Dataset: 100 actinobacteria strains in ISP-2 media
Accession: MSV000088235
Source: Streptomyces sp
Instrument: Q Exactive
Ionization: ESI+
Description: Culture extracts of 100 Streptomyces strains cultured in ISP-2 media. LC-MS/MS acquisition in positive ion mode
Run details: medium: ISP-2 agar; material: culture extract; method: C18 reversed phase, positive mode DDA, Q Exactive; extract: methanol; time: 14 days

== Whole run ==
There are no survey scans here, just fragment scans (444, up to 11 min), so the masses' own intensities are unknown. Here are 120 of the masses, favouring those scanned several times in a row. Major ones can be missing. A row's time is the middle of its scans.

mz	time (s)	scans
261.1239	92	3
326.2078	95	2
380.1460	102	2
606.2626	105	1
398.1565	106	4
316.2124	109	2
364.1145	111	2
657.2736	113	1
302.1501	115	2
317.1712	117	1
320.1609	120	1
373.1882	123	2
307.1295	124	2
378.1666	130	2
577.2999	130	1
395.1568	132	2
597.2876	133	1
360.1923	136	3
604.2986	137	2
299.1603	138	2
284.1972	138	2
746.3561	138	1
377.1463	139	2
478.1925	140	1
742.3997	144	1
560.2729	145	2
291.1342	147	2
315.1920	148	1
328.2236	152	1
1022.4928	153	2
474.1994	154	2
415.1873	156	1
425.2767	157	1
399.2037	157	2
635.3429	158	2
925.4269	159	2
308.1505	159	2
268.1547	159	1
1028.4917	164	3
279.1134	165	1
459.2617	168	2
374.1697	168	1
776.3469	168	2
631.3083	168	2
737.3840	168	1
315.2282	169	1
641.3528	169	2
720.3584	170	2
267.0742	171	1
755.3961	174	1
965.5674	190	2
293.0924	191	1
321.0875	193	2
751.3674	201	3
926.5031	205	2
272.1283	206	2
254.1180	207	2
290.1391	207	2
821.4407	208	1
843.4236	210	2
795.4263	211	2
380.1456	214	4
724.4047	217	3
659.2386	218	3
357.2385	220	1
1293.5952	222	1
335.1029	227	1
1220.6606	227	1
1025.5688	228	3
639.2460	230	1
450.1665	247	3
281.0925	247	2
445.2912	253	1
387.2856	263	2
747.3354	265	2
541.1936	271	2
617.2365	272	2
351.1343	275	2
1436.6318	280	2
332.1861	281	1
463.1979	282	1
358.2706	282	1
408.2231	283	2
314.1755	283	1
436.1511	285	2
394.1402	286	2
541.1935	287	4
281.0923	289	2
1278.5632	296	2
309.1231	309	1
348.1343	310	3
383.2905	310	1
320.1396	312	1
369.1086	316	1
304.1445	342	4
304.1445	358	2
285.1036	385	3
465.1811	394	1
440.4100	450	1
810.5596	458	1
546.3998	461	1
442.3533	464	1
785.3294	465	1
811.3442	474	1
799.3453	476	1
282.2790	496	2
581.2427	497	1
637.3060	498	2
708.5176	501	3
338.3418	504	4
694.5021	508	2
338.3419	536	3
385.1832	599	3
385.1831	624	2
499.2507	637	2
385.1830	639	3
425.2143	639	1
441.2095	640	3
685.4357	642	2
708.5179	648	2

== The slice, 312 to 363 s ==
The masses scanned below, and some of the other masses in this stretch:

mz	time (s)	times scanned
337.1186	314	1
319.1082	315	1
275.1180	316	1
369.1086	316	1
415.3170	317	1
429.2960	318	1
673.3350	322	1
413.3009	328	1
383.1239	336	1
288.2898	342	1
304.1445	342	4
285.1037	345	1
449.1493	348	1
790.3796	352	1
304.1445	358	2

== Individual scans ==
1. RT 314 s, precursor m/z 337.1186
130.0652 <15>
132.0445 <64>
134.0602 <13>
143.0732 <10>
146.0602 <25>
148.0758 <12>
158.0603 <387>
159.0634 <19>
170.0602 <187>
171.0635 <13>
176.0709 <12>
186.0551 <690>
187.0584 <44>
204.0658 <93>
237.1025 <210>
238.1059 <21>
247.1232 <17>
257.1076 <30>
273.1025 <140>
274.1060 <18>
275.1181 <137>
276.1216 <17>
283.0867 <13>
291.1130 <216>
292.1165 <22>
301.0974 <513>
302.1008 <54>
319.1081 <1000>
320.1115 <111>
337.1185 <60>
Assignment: C19H17N2O4+; most likely C19H16N2O4 as [M+H]+. No structure assigned. Confidence 0.94.
Fragment ions: 132.0445: C8H6NO+; 158.0603: C10H8NO+; 170.0602: C11H8NO+; 186.0551: C11H8NO2+; 204.0658: C11H10NO3+; 237.1025: C15H13N2O+; 273.1025: C18H13N2O+ (CH2O2 + H2O lost); 275.1181: C18H15N2O+ (CH2O3 lost); 291.1130: C18H15N2O2+ (CH2O2 lost); 301.0974: C19H13N2O2+ (2 H2O lost); 319.1081: C19H15N2O3+ (H2O lost); 337.1185: precursor

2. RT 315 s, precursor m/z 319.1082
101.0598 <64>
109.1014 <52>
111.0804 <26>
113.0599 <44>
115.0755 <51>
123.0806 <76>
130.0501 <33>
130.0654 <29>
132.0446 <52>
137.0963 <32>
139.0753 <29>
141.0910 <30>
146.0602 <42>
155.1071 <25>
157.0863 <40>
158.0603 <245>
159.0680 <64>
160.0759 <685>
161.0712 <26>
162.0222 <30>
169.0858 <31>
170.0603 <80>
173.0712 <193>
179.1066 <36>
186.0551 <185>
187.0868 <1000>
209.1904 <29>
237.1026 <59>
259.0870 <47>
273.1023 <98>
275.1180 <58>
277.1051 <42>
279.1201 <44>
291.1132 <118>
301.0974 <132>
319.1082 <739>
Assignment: Appears at about the same time as scan 1, and together they fit one molecule, C19H16N2O4, as [M+H]+ there and [M+H-H2O]+ here. The ion is then C19H15N2O3+.
Fragment ions: 132.0446: C8H6NO+; 146.0602: C9H8NO+; 158.0603: C10H8NO+; 160.0759: C10H10NO+; 170.0603: C11H8NO+; 173.0712: C10H9N2O+; 186.0551: C11H8NO2+; 187.0868: C11H11N2O+; 237.1026: C15H13N2O+ (C4H2O2 lost); 259.0870: C17H11N2O+ (C2H4O2 lost); 273.1023: C18H13N2O+ (CH2O2 lost); 275.1180: C18H15N2O+ (CO2 lost); 291.1132: C18H15N2O2+ (CO lost); 301.0974: C19H13N2O2+ (H2O lost); 319.1082: precursor

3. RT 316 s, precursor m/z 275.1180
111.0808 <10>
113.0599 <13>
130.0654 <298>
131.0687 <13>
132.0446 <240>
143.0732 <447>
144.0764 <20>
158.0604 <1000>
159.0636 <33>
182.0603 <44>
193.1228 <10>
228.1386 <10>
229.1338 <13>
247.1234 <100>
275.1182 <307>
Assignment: C18H15N2O+; most likely C18H14N2O as [M+H]+. No structure assigned. Confidence 0.91. Likely class: Indoles and derivatives.
Fragment ions: 130.0654: C9H8N+; 132.0446: C8H6NO+; 143.0732: C10H9N+•; 158.0604: C10H8NO+; 182.0603: C12H8NO+ (C6H7N lost); 247.1234: C17H15N2+ (CO lost); 275.1182: precursor
Possible structures for C18H14N2O [M+H]+ (probability): 2-(1H-indol-3-ylmethyl)-1H-indole-3-carbaldehyde, O=Cc1c(Cc2c[nH]c3ccccc23)[nH]c2ccccc12 30%; 1,2-bis(1H-indol-3-yl)ethanone, O=C(Cc1c[nH]c2ccccc12)c1c[nH]c2ccccc12 11%; something else 59%

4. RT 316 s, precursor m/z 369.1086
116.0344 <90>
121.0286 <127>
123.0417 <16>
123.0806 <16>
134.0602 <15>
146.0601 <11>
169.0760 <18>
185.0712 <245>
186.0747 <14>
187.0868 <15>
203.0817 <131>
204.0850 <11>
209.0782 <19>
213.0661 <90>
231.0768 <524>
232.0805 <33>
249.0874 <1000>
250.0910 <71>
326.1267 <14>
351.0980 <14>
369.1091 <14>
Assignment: C19H17N2O6+; most likely C19H16N2O6 as [M+H]+. No structure assigned. Confidence 0.81.
Fragment ions: 116.0344: C4H6NO3+; 121.0286: C7H5O2+; 185.0712: C11H9N2O+; 203.0817: C11H11N2O2+; 213.0661: C12H9N2O2+; 231.0768: C12H11N2O3+; 249.0874: C12H13N2O4+; 369.1091: precursor
Possible structures for C19H16N2O6 [M+H]+ (probability): COc1cc(C=Cc2noc(-c3ccccc3O)n2)ccc1OCC(=O)O 36%; CCOc1cccc2cc(C(=O)NNC(=O)c3ccccc3O)c(=O)oc12 29%; something else 35%

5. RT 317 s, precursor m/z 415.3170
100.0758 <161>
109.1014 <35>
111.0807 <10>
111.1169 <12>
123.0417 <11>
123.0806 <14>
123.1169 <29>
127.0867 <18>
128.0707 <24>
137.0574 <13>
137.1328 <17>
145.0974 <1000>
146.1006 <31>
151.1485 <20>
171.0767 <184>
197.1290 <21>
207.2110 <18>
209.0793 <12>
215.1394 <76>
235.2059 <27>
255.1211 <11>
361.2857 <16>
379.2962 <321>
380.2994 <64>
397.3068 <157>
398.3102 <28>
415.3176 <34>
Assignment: C22H43N2O5+; most likely C22H42N2O5 as [M+H]+. No structure assigned. Confidence 0.95. Likely class: Carboxylic acids and derivatives.
Fragment ions: 100.0758: C5H10NO+; 145.0974: C6H13N2O2+; 171.0767: C7H11N2O3+; 215.1394: C10H19N2O3+; 379.2962: C22H39N2O3+ (2 H2O lost); 397.3068: C22H41N2O4+ (H2O lost); 415.3176: precursor

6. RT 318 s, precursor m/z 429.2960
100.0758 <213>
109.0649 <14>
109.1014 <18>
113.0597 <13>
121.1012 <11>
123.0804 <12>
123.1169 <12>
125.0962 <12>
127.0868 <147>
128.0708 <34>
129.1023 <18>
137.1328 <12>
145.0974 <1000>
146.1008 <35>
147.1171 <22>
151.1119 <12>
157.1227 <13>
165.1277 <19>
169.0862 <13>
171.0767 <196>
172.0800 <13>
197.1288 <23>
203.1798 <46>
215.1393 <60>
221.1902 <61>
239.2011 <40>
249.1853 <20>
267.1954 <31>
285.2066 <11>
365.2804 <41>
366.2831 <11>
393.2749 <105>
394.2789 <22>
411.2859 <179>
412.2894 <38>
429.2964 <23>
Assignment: C22H41N2O6+; most likely C22H40N2O6 as [M+H]+. No structure assigned. Confidence 0.97.
Fragment ions: 100.0758: C5H10NO+; 127.0868: C6H11N2O+; 145.0974: C6H13N2O2+; 171.0767: C7H11N2O3+; 203.1798: C15H23+; 215.1393: C10H19N2O3+; 221.1902: C15H25O+; 239.2011: C15H27O2+; 365.2804: C21H37N2O3+ (CH2O2 + H2O lost); 393.2749: C22H37N2O4+ (2 H2O lost); 411.2859: C22H39N2O5+ (H2O lost); 429.2964: precursor

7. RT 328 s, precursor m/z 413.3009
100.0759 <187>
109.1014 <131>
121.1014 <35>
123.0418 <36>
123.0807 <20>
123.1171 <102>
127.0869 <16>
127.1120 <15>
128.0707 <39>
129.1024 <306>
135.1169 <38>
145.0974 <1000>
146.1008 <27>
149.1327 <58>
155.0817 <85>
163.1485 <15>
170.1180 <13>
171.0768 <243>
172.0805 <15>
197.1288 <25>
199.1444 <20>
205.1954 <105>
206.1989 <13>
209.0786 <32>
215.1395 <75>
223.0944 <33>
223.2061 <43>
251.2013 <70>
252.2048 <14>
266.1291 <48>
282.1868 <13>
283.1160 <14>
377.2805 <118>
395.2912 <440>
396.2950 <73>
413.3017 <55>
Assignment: C22H41N2O5+; most likely C22H40N2O5 as [M+H]+. No structure assigned. Confidence 0.82.
Fragment ions: 100.0759: C5H10NO+; 109.1014: C8H13+; 123.1171: C9H15+; 129.1024: C6H13N2O+; 145.0974: C6H13N2O2+; 149.1327: C11H17+; 155.0817: C7H11N2O2+; 171.0768: C7H11N2O3+; 205.1954: C15H25+; 215.1395: C10H19N2O3+; 223.2061: C15H27O+; 251.2013: C16H27O2+; 377.2805: C22H37N2O3+ (2 H2O lost); 395.2912: C22H39N2O4+ (H2O lost); 413.3017: precursor

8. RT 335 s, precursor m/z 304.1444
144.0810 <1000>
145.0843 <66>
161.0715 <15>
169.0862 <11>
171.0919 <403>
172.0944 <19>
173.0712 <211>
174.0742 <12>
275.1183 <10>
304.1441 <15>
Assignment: Tentatively Evodiamine, CN1c2ccccc2C(=O)N2CCc3c([nH]c4ccccc34)C21 or a related isomer (C19H17N3O, [M+H]+). Confidence 0.53.
Fragment ions: 144.0810: C10H10N+; 171.0919: C11H11N2+; 173.0712: C10H9N2O+; 304.1441: precursor
Possible structures for C19H17N3O [M+H]+ (probability): Evodiamine, CN1c2ccccc2C(=O)N2CCc3c([nH]c4ccccc34)C21 20%; OC1=Nc2ccccc2C1C1NCCc2c1[nH]c1ccccc21 18%; O=C1Nc2ccccc2CN2Cc3[nH]c4ccccc4c3CC12 6%; 3-[2-(1H-indol-3-yl)ethyliminomethyl]-1H-indol-2-ol, Oc1[nH]c2ccccc2c1C=NCCc1c[nH]c2ccccc12 3%; something else 53%

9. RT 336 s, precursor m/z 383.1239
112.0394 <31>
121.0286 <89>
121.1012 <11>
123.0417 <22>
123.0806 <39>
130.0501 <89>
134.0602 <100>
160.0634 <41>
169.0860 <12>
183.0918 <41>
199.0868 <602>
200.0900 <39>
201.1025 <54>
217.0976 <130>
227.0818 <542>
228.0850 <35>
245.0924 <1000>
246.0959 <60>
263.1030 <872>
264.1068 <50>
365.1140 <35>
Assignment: Best ion formula, uncertain: C20H19N2O6+. Confidence 0.74.
Fragment ions: 121.0286: C7H5O2+; 130.0501: C5H8NO3+; 134.0602: C8H8NO+; 183.0918: C12H11N2+; 199.0868: C12H11N2O+; 201.1025: C12H13N2O+; 217.0976: C12H13N2O2+; 227.0818: C13H11N2O2+; 245.0924: C13H13N2O3+; 263.1030: C13H15N2O4+

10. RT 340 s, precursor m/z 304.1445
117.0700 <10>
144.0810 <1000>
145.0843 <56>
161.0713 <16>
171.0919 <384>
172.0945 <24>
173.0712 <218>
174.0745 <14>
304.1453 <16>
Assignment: Tentatively Evodiamine, CN1c2ccccc2C(=O)N2CCc3c([nH]c4ccccc34)C21 or a related isomer (C19H17N3O, [M+H]+). Confidence 0.53.
Fragment ions: 144.0810: C10H10N+; 171.0919: C11H11N2+; 173.0712: C10H9N2O+; 304.1453: precursor
Possible structures for C19H17N3O [M+H]+ (probability): Evodiamine, CN1c2ccccc2C(=O)N2CCc3c([nH]c4ccccc34)C21 20%; OC1=Nc2ccccc2C1C1NCCc2c1[nH]c1ccccc21 18%; O=C1Nc2ccccc2CN2Cc3[nH]c4ccccc4c3CC12 6%; 3-[2-(1H-indol-3-yl)ethyliminomethyl]-1H-indol-2-ol, Oc1[nH]c2ccccc2c1C=NCCc1c[nH]c2ccccc12 3%; something else 53%

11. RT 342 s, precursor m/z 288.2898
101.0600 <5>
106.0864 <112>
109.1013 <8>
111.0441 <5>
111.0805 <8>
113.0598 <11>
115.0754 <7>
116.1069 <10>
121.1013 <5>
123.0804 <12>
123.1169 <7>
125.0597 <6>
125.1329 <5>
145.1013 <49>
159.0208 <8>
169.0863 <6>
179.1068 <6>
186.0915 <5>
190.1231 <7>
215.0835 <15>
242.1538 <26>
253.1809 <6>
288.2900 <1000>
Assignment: Ion formula C17H38NO2+; adduct and structure open. Confidence 0.98.
Fragment ions: 101.0600: C5H9O2+; 109.1013: C8H13+; 111.0805: C7H11O+; 115.0754: C6H11O2+; 121.1013: C9H13+; 123.1169: C9H15+; 125.1329: C9H17+; 288.2900: precursor

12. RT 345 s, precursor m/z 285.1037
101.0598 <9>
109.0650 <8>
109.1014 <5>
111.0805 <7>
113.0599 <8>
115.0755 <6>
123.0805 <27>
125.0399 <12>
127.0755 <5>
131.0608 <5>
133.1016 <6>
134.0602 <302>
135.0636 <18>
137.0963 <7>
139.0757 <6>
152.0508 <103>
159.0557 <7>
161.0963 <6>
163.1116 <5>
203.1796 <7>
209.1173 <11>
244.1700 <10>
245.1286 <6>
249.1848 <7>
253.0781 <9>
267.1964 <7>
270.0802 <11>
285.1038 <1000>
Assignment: Best ion formula, uncertain: C16H14FN2O2+. Confidence 0.61.
Fragment ions: 123.0805: C8H11O+; 152.0508: C8H7FNO+; 285.1038: precursor

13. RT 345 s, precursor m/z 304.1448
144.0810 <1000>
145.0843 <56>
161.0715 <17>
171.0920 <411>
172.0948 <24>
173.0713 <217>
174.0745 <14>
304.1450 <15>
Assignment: Tentatively Evodiamine, CN1c2ccccc2C(=O)N2CCc3c([nH]c4ccccc34)C21 or a related isomer (C19H17N3O, [M+H]+). Confidence 0.53.
Fragment ions: 144.0810: C10H10N+; 171.0920: C11H11N2+; 173.0713: C10H9N2O+; 304.1450: precursor
Possible structures for C19H17N3O [M+H]+ (probability): Evodiamine, CN1c2ccccc2C(=O)N2CCc3c([nH]c4ccccc34)C21 20%; OC1=Nc2ccccc2C1C1NCCc2c1[nH]c1ccccc21 18%; O=C1Nc2ccccc2CN2Cc3[nH]c4ccccc4c3CC12 6%; 3-[2-(1H-indol-3-yl)ethyliminomethyl]-1H-indol-2-ol, Oc1[nH]c2ccccc2c1C=NCCc1c[nH]c2ccccc12 3%; something else 53%

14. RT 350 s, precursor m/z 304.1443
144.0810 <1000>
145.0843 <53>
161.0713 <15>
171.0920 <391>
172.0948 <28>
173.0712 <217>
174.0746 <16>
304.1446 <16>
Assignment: Tentatively Evodiamine, CN1c2ccccc2C(=O)N2CCc3c([nH]c4ccccc34)C21 or a related isomer (C19H17N3O, [M+H]+). Confidence 0.53.
Fragment ions: 144.0810: C10H10N+; 171.0920: C11H11N2+; 173.0712: C10H9N2O+; 304.1446: precursor
Possible structures for C19H17N3O [M+H]+ (probability): Evodiamine, CN1c2ccccc2C(=O)N2CCc3c([nH]c4ccccc34)C21 20%; OC1=Nc2ccccc2C1C1NCCc2c1[nH]c1ccccc21 18%; O=C1Nc2ccccc2CN2Cc3[nH]c4ccccc4c3CC12 6%; 3-[2-(1H-indol-3-yl)ethyliminomethyl]-1H-indol-2-ol, Oc1[nH]c2ccccc2c1C=NCCc1c[nH]c2ccccc12 3%; something else 53%

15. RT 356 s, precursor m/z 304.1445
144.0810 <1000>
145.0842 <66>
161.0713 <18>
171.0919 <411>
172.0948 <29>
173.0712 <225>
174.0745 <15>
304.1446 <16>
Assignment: Tentatively Evodiamine, CN1c2ccccc2C(=O)N2CCc3c([nH]c4ccccc34)C21 or a related isomer (C19H17N3O, [M+H]+). Confidence 0.53.
Fragment ions: 144.0810: C10H10N+; 171.0919: C11H11N2+; 173.0712: C10H9N2O+; 304.1446: precursor
Possible structures for C19H17N3O [M+H]+ (probability): Evodiamine, CN1c2ccccc2C(=O)N2CCc3c([nH]c4ccccc34)C21 20%; OC1=Nc2ccccc2C1C1NCCc2c1[nH]c1ccccc21 18%; O=C1Nc2ccccc2CN2Cc3[nH]c4ccccc4c3CC12 6%; 3-[2-(1H-indol-3-yl)ethyliminomethyl]-1H-indol-2-ol, Oc1[nH]c2ccccc2c1C=NCCc1c[nH]c2ccccc12 3%; something else 53%

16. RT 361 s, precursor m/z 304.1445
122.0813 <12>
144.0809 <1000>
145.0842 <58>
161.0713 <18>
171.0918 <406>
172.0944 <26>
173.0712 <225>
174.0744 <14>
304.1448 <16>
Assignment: Tentatively Evodiamine, CN1c2ccccc2C(=O)N2CCc3c([nH]c4ccccc34)C21 or a related isomer (C19H17N3O, [M+H]+). Confidence 0.53.
Fragment ions: 144.0809: C10H10N+; 171.0918: C11H11N2+; 173.0712: C10H9N2O+; 304.1448: precursor
Possible structures for C19H17N3O [M+H]+ (probability): Evodiamine, CN1c2ccccc2C(=O)N2CCc3c([nH]c4ccccc34)C21 20%; OC1=Nc2ccccc2C1C1NCCc2c1[nH]c1ccccc21 18%; O=C1Nc2ccccc2CN2Cc3[nH]c4ccccc4c3CC12 6%; 3-[2-(1H-indol-3-yl)ethyliminomethyl]-1H-indol-2-ol, Oc1[nH]c2ccccc2c1C=NCCc1c[nH]c2ccccc12 3%; something else 53%

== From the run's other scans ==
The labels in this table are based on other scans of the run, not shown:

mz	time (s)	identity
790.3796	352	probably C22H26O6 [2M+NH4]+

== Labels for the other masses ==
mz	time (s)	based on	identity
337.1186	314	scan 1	probably C19H16N2O4 [M+H]+
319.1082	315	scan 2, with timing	probably [M+H-H2O]+ of the molecule that gives 337.1186 (C19H16N2O4)
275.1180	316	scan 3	probably C18H14N2O [M+H]+
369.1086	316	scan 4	probably C19H16N2O6 [M+H]+
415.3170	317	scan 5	probably C22H42N2O5 [M+H]+
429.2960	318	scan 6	probably C22H40N2O6 [M+H]+
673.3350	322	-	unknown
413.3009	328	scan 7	probably C22H40N2O5 [M+H]+
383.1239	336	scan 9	tentatively C20H19N2O6+
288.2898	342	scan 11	C17H38NO2+
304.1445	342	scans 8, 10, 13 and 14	tentatively Evodiamine or an isomer, C19H17N3O [M+H]+
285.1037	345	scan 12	tentatively C16H14FN2O2+
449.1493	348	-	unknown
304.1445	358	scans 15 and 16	tentatively Evodiamine or an isomer, C19H17N3O [M+H]+

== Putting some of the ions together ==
- At 314 s, 2 masses probably come from one molecule, C19H16N2O4: 337.1186 [M+H]+ and 319.1082 [M+H-H2O]+.